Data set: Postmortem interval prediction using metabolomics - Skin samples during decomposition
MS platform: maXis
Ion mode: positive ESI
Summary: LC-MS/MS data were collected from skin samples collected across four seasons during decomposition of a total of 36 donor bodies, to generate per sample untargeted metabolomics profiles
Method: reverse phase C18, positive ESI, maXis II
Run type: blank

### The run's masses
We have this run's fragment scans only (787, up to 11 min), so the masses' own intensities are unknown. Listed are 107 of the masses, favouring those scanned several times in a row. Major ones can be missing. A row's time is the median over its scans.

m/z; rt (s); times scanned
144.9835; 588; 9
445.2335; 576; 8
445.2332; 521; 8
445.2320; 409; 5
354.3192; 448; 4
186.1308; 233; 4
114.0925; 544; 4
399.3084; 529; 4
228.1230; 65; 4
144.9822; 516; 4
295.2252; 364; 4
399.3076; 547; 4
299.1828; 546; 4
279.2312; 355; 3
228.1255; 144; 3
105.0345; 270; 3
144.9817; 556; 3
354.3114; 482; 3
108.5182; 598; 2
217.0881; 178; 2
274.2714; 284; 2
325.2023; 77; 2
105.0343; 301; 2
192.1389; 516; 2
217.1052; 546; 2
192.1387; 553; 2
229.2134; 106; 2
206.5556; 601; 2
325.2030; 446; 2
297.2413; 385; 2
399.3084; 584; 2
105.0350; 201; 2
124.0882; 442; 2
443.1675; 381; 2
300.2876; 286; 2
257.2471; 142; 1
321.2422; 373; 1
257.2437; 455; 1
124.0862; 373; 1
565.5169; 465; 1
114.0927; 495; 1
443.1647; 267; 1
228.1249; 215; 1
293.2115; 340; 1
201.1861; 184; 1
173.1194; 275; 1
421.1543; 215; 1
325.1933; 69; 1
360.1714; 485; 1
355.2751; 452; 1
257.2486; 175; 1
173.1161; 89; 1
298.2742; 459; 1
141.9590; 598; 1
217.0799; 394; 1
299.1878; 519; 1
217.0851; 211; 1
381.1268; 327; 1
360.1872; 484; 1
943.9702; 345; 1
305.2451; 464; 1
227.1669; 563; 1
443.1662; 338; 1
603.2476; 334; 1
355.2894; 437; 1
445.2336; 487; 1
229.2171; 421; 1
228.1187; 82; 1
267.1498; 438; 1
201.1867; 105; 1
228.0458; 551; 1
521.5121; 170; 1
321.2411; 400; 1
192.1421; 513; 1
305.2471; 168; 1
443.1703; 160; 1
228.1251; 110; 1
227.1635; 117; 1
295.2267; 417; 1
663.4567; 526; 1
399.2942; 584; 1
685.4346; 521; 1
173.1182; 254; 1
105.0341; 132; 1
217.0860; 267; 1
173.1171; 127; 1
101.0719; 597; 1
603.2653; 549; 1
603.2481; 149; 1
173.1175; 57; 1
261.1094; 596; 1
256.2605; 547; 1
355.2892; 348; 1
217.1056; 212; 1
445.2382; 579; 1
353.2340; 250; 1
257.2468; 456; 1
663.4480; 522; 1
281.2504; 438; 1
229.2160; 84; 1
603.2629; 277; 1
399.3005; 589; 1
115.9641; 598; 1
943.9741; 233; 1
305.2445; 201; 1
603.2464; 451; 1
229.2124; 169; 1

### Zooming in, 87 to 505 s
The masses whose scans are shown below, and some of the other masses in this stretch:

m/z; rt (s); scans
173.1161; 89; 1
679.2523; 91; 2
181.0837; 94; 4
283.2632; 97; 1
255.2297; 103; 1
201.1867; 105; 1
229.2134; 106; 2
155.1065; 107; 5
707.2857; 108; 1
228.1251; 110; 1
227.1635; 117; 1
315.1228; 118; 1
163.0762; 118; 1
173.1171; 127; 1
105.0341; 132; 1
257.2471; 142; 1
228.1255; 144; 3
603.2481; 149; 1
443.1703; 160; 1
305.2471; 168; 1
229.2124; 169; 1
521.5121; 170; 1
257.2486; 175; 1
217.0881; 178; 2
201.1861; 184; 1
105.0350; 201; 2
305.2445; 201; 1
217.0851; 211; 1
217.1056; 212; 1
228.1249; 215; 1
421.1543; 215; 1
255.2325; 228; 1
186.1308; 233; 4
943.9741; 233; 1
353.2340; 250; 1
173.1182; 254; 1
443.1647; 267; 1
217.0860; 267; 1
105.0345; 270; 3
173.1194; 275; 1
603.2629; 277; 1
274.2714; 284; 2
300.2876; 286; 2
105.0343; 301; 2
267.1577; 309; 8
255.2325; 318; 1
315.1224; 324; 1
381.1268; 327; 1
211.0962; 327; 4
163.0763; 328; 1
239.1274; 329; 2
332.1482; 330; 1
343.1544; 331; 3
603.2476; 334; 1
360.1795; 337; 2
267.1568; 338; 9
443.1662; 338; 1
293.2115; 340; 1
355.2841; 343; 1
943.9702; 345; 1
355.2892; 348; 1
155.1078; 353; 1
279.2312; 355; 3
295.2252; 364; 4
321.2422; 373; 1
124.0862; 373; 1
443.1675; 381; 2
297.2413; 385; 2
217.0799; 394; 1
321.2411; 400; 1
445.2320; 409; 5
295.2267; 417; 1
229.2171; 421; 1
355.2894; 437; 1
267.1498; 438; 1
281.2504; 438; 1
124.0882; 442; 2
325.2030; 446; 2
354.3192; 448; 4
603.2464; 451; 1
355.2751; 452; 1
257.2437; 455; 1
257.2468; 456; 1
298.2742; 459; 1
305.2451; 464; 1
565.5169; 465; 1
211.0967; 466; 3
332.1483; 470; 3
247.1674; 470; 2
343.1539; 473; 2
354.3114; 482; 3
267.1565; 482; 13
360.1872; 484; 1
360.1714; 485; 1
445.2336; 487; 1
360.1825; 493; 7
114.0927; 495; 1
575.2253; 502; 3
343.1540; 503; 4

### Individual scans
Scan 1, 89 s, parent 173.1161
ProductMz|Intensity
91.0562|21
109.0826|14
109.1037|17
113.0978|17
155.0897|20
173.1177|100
Ion formula probably C9H17O3+.

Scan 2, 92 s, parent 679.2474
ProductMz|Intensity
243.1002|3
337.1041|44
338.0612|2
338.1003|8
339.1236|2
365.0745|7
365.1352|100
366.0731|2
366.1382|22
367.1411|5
Ion formula probably C35H35N8O5S+. A better scan would help confirm this.
Structure candidates for C35H34N8O5S [M+H]+, most likely first:
  [C-]#[N+]C(=Cc1cc2c(s1)-c1ccc(N(C)CCOC(=O)NCc3ccc(COc4nc(N)nc5nc[nH]c45)cc3)cc1C2(C)C)C(=O)OC (0.17)
  COC(=O)C(C#N)=Cc1cc2c(s1)-c1ccc(N(C)CCOC(=O)NCc3ccc(COc4nc(N)nc5nc[nH]c45)cc3)cc1C2(C)C (0.08)
  something else (0.75)

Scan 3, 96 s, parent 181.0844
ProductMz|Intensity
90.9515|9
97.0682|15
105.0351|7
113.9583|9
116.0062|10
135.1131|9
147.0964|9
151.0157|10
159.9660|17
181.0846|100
Ion formula probably C10H13O3+. A better scan would help confirm this.

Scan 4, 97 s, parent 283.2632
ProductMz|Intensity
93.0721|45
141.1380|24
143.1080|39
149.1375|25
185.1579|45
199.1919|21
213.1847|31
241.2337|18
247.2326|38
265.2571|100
Ion formula probably C18H35O2+. Much of the strong signal is not assigned to this ion.

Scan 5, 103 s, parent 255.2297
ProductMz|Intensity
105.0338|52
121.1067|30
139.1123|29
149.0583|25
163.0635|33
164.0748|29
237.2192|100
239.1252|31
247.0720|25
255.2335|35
Tentatively the lipid FA 16:1 (C16H30O2, [M+H]+).

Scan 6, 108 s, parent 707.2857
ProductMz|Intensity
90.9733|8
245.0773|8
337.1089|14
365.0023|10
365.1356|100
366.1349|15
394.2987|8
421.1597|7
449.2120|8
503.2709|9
Ion formula probably C40H44NaO10+. Another ion of the same compound would help confirm this.
Annotated peaks:
  245.0773 C12H14NaO4+

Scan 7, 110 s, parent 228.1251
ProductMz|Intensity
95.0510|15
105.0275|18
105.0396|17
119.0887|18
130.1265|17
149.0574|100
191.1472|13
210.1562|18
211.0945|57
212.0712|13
Ion formula probably C11H18NO4+. A better scan would help confirm this. Much of the strong signal is not assigned to this ion.

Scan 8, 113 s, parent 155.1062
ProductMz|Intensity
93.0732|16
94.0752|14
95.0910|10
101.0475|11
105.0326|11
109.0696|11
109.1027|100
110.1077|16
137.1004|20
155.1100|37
C9H15O2+; most likely C9H14O2 as [M+H]+. No structure assigned.

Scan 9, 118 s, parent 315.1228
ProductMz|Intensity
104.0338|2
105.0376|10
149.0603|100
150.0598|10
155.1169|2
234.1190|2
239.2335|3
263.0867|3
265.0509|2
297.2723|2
Likely Diethylene glycol dibenzoate, O=C(OCCOCCOC(=O)c1ccccc1)c1ccccc1 (C18H18O5, [M+H]+). A better scan would help confirm this.
Structure candidates for C18H18O5 [M+H]+, most likely first:
  Diethylene glycol dibenzoate, O=C(OCCOCCOC(=O)c1ccccc1)c1ccccc1 (0.86)
  something else (0.14)
Annotated peaks:
  149.0603 C9H9O2+

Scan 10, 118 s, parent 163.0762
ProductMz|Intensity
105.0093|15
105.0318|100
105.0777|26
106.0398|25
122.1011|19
Tentative formulas, best first: C10H11O2+ 0.47. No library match.

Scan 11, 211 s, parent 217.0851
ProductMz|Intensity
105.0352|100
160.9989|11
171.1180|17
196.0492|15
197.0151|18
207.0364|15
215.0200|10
Ion formula probably C11H14NaO3+. Another ion of the same compound would help confirm this.
Annotated peaks:
  105.0352 C7H5O+

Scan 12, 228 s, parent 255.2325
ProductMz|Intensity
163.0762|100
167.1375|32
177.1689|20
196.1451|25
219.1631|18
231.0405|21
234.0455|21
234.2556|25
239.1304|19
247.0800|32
Ion formula probably C16H31O2+. This spectrum alone may not be enough to confirm it. Much of the strong signal is not assigned to this ion.

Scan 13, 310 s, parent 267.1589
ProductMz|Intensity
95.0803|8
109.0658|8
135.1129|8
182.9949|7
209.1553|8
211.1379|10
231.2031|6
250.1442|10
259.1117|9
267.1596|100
Ion formula probably C15H23O4+. A better scan would help confirm this.

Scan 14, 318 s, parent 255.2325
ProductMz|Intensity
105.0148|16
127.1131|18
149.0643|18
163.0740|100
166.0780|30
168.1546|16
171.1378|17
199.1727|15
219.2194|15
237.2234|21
Losses from the precursor: H2O to 237.2234, C4H8 to 199.1727. No confident formula. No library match.

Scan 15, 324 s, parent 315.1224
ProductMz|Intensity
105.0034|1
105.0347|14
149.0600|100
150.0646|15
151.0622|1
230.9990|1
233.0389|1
Likely Diethylene glycol dibenzoate, O=C(OCCOCCOC(=O)c1ccccc1)c1ccccc1 (C18H18O5, [M+H]+).
Structure candidates for C18H18O5 [M+H]+, most likely first:
  Diethylene glycol dibenzoate, O=C(OCCOCCOC(=O)c1ccccc1)c1ccccc1 (0.84)
  something else (0.16)
Annotated peaks:
  105.0347 C7H5O+ benzoyl
  149.0600 C9H9O2+

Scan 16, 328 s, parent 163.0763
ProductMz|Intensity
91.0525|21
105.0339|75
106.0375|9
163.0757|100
Ion formula probably C10H11O2+.
Structure candidates for C10H10O2 [M+H]+, most likely first:
  Benzoylacetone, CC(=O)CC(=O)c1ccccc1 (0.38)
  Allyl benzoate, C=CCOC(=O)c1ccccc1 (0.05)
  something else (0.57)
Annotated peaks:
  105.0339 C7H5O+ (C3H6O lost)
  163.0757 C10H11O2+ (precursor)

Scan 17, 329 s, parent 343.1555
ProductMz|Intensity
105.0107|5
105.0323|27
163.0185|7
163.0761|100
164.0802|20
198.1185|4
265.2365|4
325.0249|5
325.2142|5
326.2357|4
Tentatively Di(propylene glycol) dibenzoate, CC(COCC(C)OC(=O)c1ccccc1)OC(=O)c1ccccc1 (C20H22O5, [M+H]+). A better scan would help confirm this.
Structure candidates for C20H22O5 [M+H]+, most likely first:
  Di(propylene glycol) dibenzoate, CC(COCC(C)OC(=O)c1ccccc1)OC(=O)c1ccccc1 (0.50)
  2-(2-benzoyloxypropoxy)propyl benzoate, CC(COC(=O)c1ccccc1)OCC(C)OC(=O)c1ccccc1 (0.07)
  3-(3-benzoyloxypropoxy)propyl benzoate, O=C(OCCCOCCCOC(=O)c1ccccc1)c1ccccc1 (0.06)
  something else (0.37)
Annotated peaks:
  105.0323 C7H5O+
  163.0761 C10H11O2+

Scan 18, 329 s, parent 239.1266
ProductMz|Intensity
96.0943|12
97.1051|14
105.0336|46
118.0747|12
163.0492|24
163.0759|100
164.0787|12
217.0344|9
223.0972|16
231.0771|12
C13H19O4+; most likely C13H18O4 as [M+H]+. No structure assigned. Likely class: Benzene and substituted derivatives. A better scan would help confirm this.
Annotated peaks:
  105.0336 C7H5O+
  163.0759 C10H11O2+ (C3H8O2 lost)
  223.0972 C12H15O4+ (CH4 lost)

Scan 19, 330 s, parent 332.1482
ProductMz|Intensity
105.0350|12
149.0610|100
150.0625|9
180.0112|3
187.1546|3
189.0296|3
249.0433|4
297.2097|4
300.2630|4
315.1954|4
Ion formula C18H22NO5+; adduct and structure open. A better scan would help confirm this.
Annotated peaks:
  105.0350 C7H5O+
  149.0610 C9H9O2+

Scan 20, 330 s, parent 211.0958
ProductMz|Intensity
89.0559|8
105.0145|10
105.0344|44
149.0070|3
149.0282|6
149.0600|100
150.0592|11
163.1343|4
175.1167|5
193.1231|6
Likely 2-(2-Hydroxyethoxy)ethyl benzoate, O=C(OCCOCCO)c1ccccc1 (C11H14O4, [M+H]+). Likely class: Benzene and substituted derivatives. A better scan would help confirm this.
Structure candidates for C11H14O4 [M+H]+, most likely first:
  2-(2-Hydroxyethoxy)ethyl benzoate, O=C(OCCOCCO)c1ccccc1 (0.77)
  something else (0.23)
Annotated peaks:
  105.0344 C7H5O+ benzoyl
  149.0600 C9H9O2+ (C2H6O2 lost)

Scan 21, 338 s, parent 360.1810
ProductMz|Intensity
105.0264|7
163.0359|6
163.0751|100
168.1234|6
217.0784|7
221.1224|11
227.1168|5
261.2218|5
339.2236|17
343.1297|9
Tentatively Di(propylene glycol) dibenzoate, CC(COCC(C)OC(=O)c1ccccc1)OC(=O)c1ccccc1 or a related isomer (C20H22O5, [M+NH4]+). A better scan would help confirm this.
Structure candidates for C20H22O5 [M+NH4]+, most likely first:
  Di(propylene glycol) dibenzoate, CC(COCC(C)OC(=O)c1ccccc1)OC(=O)c1ccccc1 (0.26)
  2-(2-benzoyloxypropoxy)propyl benzoate, CC(COC(=O)c1ccccc1)OCC(C)OC(=O)c1ccccc1 (0.09)
  2-(1-benzoyloxypropan-2-yloxy)propyl benzoate, CC(COC(=O)c1ccccc1)OC(C)COC(=O)c1ccccc1 (0.08)
  3-(3-benzoyloxypropoxy)propyl benzoate, O=C(OCCCOCCCOC(=O)c1ccccc1)c1ccccc1 (0.06)
  something else (0.51)
Annotated peaks:
  163.0751 C10H11O2+

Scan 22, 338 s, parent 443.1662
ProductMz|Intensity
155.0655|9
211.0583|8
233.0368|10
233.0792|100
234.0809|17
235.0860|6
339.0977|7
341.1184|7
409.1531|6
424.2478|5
Ion formula probably C22H28NaO8+. A better scan would help confirm this.

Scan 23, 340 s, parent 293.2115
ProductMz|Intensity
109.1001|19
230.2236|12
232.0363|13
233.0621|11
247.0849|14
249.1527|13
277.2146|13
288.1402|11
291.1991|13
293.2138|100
Ion formula probably C18H29O3+. A better scan would help confirm this.

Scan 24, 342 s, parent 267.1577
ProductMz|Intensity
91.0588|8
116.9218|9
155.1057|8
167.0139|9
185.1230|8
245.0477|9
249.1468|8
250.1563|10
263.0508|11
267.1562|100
Ion formula probably C15H23O4+. A better scan would help confirm this.

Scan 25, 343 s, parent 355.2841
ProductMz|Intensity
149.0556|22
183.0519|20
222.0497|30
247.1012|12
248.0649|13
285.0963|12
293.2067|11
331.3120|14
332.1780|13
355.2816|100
Ion formula C21H39O4+; adduct and structure open. A better scan would help confirm this.

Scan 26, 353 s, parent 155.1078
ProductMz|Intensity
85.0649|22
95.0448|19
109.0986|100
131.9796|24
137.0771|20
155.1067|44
Ion formula probably C9H15O2+. A better scan would help confirm this.

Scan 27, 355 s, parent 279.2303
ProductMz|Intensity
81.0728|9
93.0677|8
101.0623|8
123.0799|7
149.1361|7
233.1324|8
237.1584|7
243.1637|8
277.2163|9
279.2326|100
Ion formula probably C18H31O2+.

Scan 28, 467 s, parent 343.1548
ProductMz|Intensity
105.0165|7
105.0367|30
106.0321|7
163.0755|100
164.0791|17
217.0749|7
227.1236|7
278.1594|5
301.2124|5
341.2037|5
Tentatively Di(propylene glycol) dibenzoate, CC(COCC(C)OC(=O)c1ccccc1)OC(=O)c1ccccc1 (C20H22O5, [M+H]+). A better scan would help confirm this.
Structure candidates for C20H22O5 [M+H]+, most likely first:
  Di(propylene glycol) dibenzoate, CC(COCC(C)OC(=O)c1ccccc1)OC(=O)c1ccccc1 (0.50)
  2-(2-benzoyloxypropoxy)propyl benzoate, CC(COC(=O)c1ccccc1)OCC(C)OC(=O)c1ccccc1 (0.05)
  something else (0.45)
Annotated peaks:
  163.0755 C10H11O2+

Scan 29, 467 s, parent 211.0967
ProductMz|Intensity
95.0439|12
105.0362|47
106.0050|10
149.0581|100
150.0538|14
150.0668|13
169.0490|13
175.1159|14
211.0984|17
Likely 2-(2-Hydroxyethoxy)ethyl benzoate, O=C(OCCOCCO)c1ccccc1 (C11H14O4, [M+H]+). Likely class: Benzene and substituted derivatives.
Structure candidates for C11H14O4 [M+H]+, most likely first:
  2-(2-Hydroxyethoxy)ethyl benzoate, O=C(OCCOCCO)c1ccccc1 (0.73)
  something else (0.27)
Annotated peaks:
  149.0581 C9H9O2+ (C2H6O2 lost)
  169.0490 C8H9O4+ (C3H6 lost)
  211.0984 C11H15O4+ (precursor)

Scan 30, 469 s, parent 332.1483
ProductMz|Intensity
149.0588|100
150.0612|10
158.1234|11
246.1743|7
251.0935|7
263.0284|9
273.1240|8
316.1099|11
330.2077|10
Ion formula probably C18H22NO5+.
Annotated peaks:
  149.0588 C9H9O2+
  251.0935 C13H15O5+ (C5H7N lost)

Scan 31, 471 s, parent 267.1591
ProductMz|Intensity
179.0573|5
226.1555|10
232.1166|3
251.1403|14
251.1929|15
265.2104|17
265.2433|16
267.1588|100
Ion formula probably C15H23O4+. A better scan would help confirm this.

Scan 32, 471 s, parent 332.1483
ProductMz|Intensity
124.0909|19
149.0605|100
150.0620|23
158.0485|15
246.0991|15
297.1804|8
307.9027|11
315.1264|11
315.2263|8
Ion formula probably C18H22NO5+.
Structure candidates for C18H18O5 [M+NH4]+, most likely first:
  Diethylene glycol dibenzoate, O=C(OCCOCCOC(=O)c1ccccc1)c1ccccc1 (0.29)
  something else (0.71)
Annotated peaks:
  149.0605 C9H9O2+
  315.1264 C18H19O5+ (NH3 lost)

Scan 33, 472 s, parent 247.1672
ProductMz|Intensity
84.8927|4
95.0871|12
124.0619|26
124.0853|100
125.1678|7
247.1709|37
Ion formula probably C16H23O2+. A better scan would help confirm this. Much of the strong signal is not assigned to this ion.

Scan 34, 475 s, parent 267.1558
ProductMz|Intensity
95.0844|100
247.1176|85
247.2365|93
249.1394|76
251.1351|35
Ion formula probably C15H23O4+. A better scan would help confirm this.

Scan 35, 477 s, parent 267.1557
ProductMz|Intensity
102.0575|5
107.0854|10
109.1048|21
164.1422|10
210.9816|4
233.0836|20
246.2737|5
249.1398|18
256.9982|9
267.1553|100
Ion formula C13H24NaO4+; adduct and structure open. A better scan would help confirm this.

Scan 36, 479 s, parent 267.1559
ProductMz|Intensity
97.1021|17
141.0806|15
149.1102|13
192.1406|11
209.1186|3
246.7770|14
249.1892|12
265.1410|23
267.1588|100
Ion formula probably C15H23O4+. A better scan would help confirm this.

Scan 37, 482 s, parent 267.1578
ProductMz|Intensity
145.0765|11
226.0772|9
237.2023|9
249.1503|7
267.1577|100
Ion formula C15H23O4+; adduct and structure open. A better scan would help confirm this.

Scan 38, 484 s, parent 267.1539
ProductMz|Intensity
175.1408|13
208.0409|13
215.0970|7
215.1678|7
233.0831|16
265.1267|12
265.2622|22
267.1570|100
Ion formula probably C13H24NaO4+. A better scan would help confirm this.

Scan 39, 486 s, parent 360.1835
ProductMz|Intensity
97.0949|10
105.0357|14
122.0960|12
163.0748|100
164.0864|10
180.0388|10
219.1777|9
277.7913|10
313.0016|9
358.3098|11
Likely Di(propylene glycol) dibenzoate, CC(COCC(C)OC(=O)c1ccccc1)OC(=O)c1ccccc1 or a close isomer (C20H22O5, [M+NH4]+). Likely class: Benzene and substituted derivatives. A better scan would help confirm this.
Structure candidates for C20H22O5 [M+NH4]+, most likely first:
  Di(propylene glycol) dibenzoate, CC(COCC(C)OC(=O)c1ccccc1)OC(=O)c1ccccc1 (0.46)
  2-(2-benzoyloxypropoxy)propyl benzoate, CC(COC(=O)c1ccccc1)OCC(C)OC(=O)c1ccccc1 (0.19)
  2-(1-benzoyloxypropan-2-yloxy)propyl benzoate, CC(COC(=O)c1ccccc1)OC(C)COC(=O)c1ccccc1 (0.09)
  3-(3-benzoyloxypropoxy)propyl benzoate, O=C(OCCCOCCCOC(=O)c1ccccc1)c1ccccc1 (0.08)
  something else (0.18)
Annotated peaks:
  163.0748 C10H11O2+

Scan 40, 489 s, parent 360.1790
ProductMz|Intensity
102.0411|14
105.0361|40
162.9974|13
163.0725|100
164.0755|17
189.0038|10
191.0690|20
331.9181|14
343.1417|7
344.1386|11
Ion formula C20H26NO5+; adduct and structure open. A better scan would help confirm this. Much of the strong signal is not assigned to this ion.

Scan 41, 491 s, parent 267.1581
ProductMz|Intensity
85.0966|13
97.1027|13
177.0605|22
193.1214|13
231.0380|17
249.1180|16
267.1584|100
Ion formula C15H23O4+; adduct and structure open. A better scan would help confirm this.

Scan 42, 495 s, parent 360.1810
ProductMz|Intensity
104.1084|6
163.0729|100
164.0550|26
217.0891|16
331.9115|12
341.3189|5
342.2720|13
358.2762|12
Ion formula probably C20H26NO5+. A better scan would help confirm this. Much of the strong signal is not assigned to this ion.

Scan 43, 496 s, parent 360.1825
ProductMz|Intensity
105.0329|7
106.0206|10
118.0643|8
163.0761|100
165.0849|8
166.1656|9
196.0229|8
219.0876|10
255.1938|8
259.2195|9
C20H26NO5+; most likely C20H25NO5 as [M+H]+. No structure assigned. A better scan would help confirm this.
Structure candidates for C20H22O5 [M+NH4]+, most likely first:
  Di(propylene glycol) dibenzoate, CC(COCC(C)OC(=O)c1ccccc1)OC(=O)c1ccccc1 (0.11)
  COc1cc(CCC(=O)C=CCCc2ccc(O)c(O)c2)ccc1O (0.05)
  something else (0.84)
Annotated peaks:
  105.0329 C7H5O+
  118.0643 C8H8N+
  163.0761 C10H11O2+
  196.0229 C8H6NO5+

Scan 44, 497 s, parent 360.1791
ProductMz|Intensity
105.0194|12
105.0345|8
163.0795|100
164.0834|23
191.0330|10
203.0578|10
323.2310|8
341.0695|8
Ion formula C20H26NO5+; adduct and structure open. Much of the strong signal is not assigned to this ion.

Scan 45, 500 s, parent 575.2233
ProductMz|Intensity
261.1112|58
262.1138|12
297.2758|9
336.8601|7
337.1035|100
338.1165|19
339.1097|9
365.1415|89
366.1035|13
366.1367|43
C31H36NaO9+; most likely C31H36O9 as [M+Na]+. No structure assigned.
Annotated peaks:
  365.1415 C22H21O5+

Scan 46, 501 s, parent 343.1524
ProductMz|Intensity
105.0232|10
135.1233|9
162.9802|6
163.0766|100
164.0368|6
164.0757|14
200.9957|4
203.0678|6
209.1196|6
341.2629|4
Likely Di(propylene glycol) dibenzoate, CC(COCC(C)OC(=O)c1ccccc1)OC(=O)c1ccccc1 (C20H22O5, [M+H]+).
Structure candidates for C20H22O5 [M+H]+, most likely first:
  Di(propylene glycol) dibenzoate, CC(COCC(C)OC(=O)c1ccccc1)OC(=O)c1ccccc1 (0.81)
  something else (0.19)
Annotated peaks:
  163.0766 C10H11O2+
  209.1196 C12H17O3+

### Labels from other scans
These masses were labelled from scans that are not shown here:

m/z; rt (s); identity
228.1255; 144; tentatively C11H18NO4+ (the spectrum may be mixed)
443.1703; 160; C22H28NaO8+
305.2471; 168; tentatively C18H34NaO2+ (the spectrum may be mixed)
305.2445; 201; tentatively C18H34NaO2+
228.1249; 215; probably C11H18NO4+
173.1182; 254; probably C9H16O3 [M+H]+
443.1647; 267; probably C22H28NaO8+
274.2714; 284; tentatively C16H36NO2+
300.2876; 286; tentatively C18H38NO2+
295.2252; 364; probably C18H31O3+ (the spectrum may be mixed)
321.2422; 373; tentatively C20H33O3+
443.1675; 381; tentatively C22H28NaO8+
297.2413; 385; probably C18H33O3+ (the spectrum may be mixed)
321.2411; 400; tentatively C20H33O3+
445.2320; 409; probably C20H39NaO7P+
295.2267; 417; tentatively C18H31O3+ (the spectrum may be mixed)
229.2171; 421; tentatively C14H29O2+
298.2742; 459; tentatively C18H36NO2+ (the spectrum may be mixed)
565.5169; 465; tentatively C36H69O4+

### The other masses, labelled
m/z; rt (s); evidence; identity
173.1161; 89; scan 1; tentatively C9H17O3+
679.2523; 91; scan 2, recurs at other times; tentatively C35H35N8O5S+ (perhaps background, or a peak's tail)
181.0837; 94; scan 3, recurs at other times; tentatively C10H13O3+ (perhaps background, or a peak's tail)
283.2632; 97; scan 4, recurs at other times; tentatively C18H35O2+ (the spectrum may be mixed) (perhaps background, or a peak's tail)
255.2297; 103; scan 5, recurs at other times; tentatively FA 16:1, C16H30O2 [M+H]+ (perhaps background, or a peak's tail)
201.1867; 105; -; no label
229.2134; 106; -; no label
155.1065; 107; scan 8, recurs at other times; probably C9H14O2 [M+H]+ (perhaps background, or a peak's tail)
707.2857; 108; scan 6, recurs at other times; tentatively C40H44NaO10+ (perhaps background, or a peak's tail)
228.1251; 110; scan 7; tentatively C11H18NO4+ (the spectrum may be mixed)
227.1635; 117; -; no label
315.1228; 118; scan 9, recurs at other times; likely Diethylene glycol dibenzoate, C18H18O5 [M+H]+, usually a lab contaminant (perhaps background, or a peak's tail)
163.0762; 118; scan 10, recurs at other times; no label (perhaps background, or a peak's tail)
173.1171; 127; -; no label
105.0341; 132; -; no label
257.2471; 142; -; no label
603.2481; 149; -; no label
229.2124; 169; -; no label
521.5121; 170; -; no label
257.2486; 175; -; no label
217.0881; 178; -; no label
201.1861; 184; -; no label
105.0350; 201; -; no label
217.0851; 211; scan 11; tentatively C11H14NaO3+
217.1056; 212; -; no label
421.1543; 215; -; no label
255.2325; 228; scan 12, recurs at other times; tentatively C16H31O2+ (the spectrum may be mixed) (perhaps background, or a peak's tail)
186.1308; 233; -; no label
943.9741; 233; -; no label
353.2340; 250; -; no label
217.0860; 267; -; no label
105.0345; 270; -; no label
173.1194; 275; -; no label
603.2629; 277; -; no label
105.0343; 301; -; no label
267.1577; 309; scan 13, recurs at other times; tentatively C15H23O4+ (perhaps background, or a peak's tail)
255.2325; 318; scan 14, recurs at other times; no label (perhaps background, or a peak's tail)
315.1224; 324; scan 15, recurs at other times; likely Diethylene glycol dibenzoate, C18H18O5 [M+H]+, usually a lab contaminant (perhaps background, or a peak's tail)
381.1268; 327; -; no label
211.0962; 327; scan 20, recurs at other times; likely 2-(2-Hydroxyethoxy)ethyl benzoate, C11H14O4 [M+H]+, usually a lab contaminant (perhaps background, or a peak's tail)
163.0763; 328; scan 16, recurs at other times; tentatively C10H11O2+ (perhaps background, or a peak's tail)
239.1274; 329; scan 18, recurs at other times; probably C13H18O4 [M+H]+ (perhaps background, or a peak's tail)
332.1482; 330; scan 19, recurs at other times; probably C18H22NO5+ (perhaps background, or a peak's tail)
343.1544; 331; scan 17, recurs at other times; tentatively Di(propylene glycol) dibenzoate, C20H22O5 [M+H]+, usually a lab contaminant (perhaps background, or a peak's tail)
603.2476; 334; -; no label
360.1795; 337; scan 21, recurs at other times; tentatively Di(propylene glycol) dibenzoate or an isomer, C20H22O5 [M+NH4]+, usually a lab contaminant (perhaps background, or a peak's tail)
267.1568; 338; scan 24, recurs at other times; tentatively C15H23O4+ (perhaps background, or a peak's tail)
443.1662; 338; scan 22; tentatively C22H28NaO8+
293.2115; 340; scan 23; tentatively C18H29O3+
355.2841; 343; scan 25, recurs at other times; probably C21H39O4+ (perhaps background, or a peak's tail)
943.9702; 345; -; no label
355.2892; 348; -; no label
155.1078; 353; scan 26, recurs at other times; tentatively C9H15O2+ (perhaps background, or a peak's tail)
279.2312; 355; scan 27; tentatively C18H31O2+
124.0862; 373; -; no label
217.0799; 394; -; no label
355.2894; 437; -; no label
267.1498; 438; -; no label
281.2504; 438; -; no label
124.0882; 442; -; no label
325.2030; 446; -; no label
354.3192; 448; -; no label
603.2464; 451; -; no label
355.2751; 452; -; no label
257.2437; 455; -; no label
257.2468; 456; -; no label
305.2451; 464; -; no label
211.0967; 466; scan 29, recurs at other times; likely 2-(2-Hydroxyethoxy)ethyl benzoate, C11H14O4 [M+H]+, usually a lab contaminant (perhaps background, or a peak's tail)
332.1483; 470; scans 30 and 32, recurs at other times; tentatively C18H22NO5+ (perhaps background, or a peak's tail)
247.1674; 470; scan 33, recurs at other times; tentatively C16H23O2+ (the spectrum may be mixed) (perhaps background, or a peak's tail)
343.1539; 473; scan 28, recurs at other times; tentatively Di(propylene glycol) dibenzoate, C20H22O5 [M+H]+, usually a lab contaminant (perhaps background, or a peak's tail)
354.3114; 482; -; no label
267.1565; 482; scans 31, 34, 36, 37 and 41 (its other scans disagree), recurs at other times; tentatively C15H23O4+ (perhaps background, or a peak's tail)
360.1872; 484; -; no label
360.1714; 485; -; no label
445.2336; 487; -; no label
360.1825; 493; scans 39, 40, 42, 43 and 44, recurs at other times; likely Di(propylene glycol) dibenzoate or an isomer, C20H22O5 [M+NH4]+, usually a lab contaminant (perhaps background, or a peak's tail)
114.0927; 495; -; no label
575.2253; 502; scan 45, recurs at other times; probably C31H36O9 [M+Na]+ (perhaps background, or a peak's tail)
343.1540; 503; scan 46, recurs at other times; likely Di(propylene glycol) dibenzoate, C20H22O5 [M+H]+, usually a lab contaminant (perhaps background, or a peak's tail)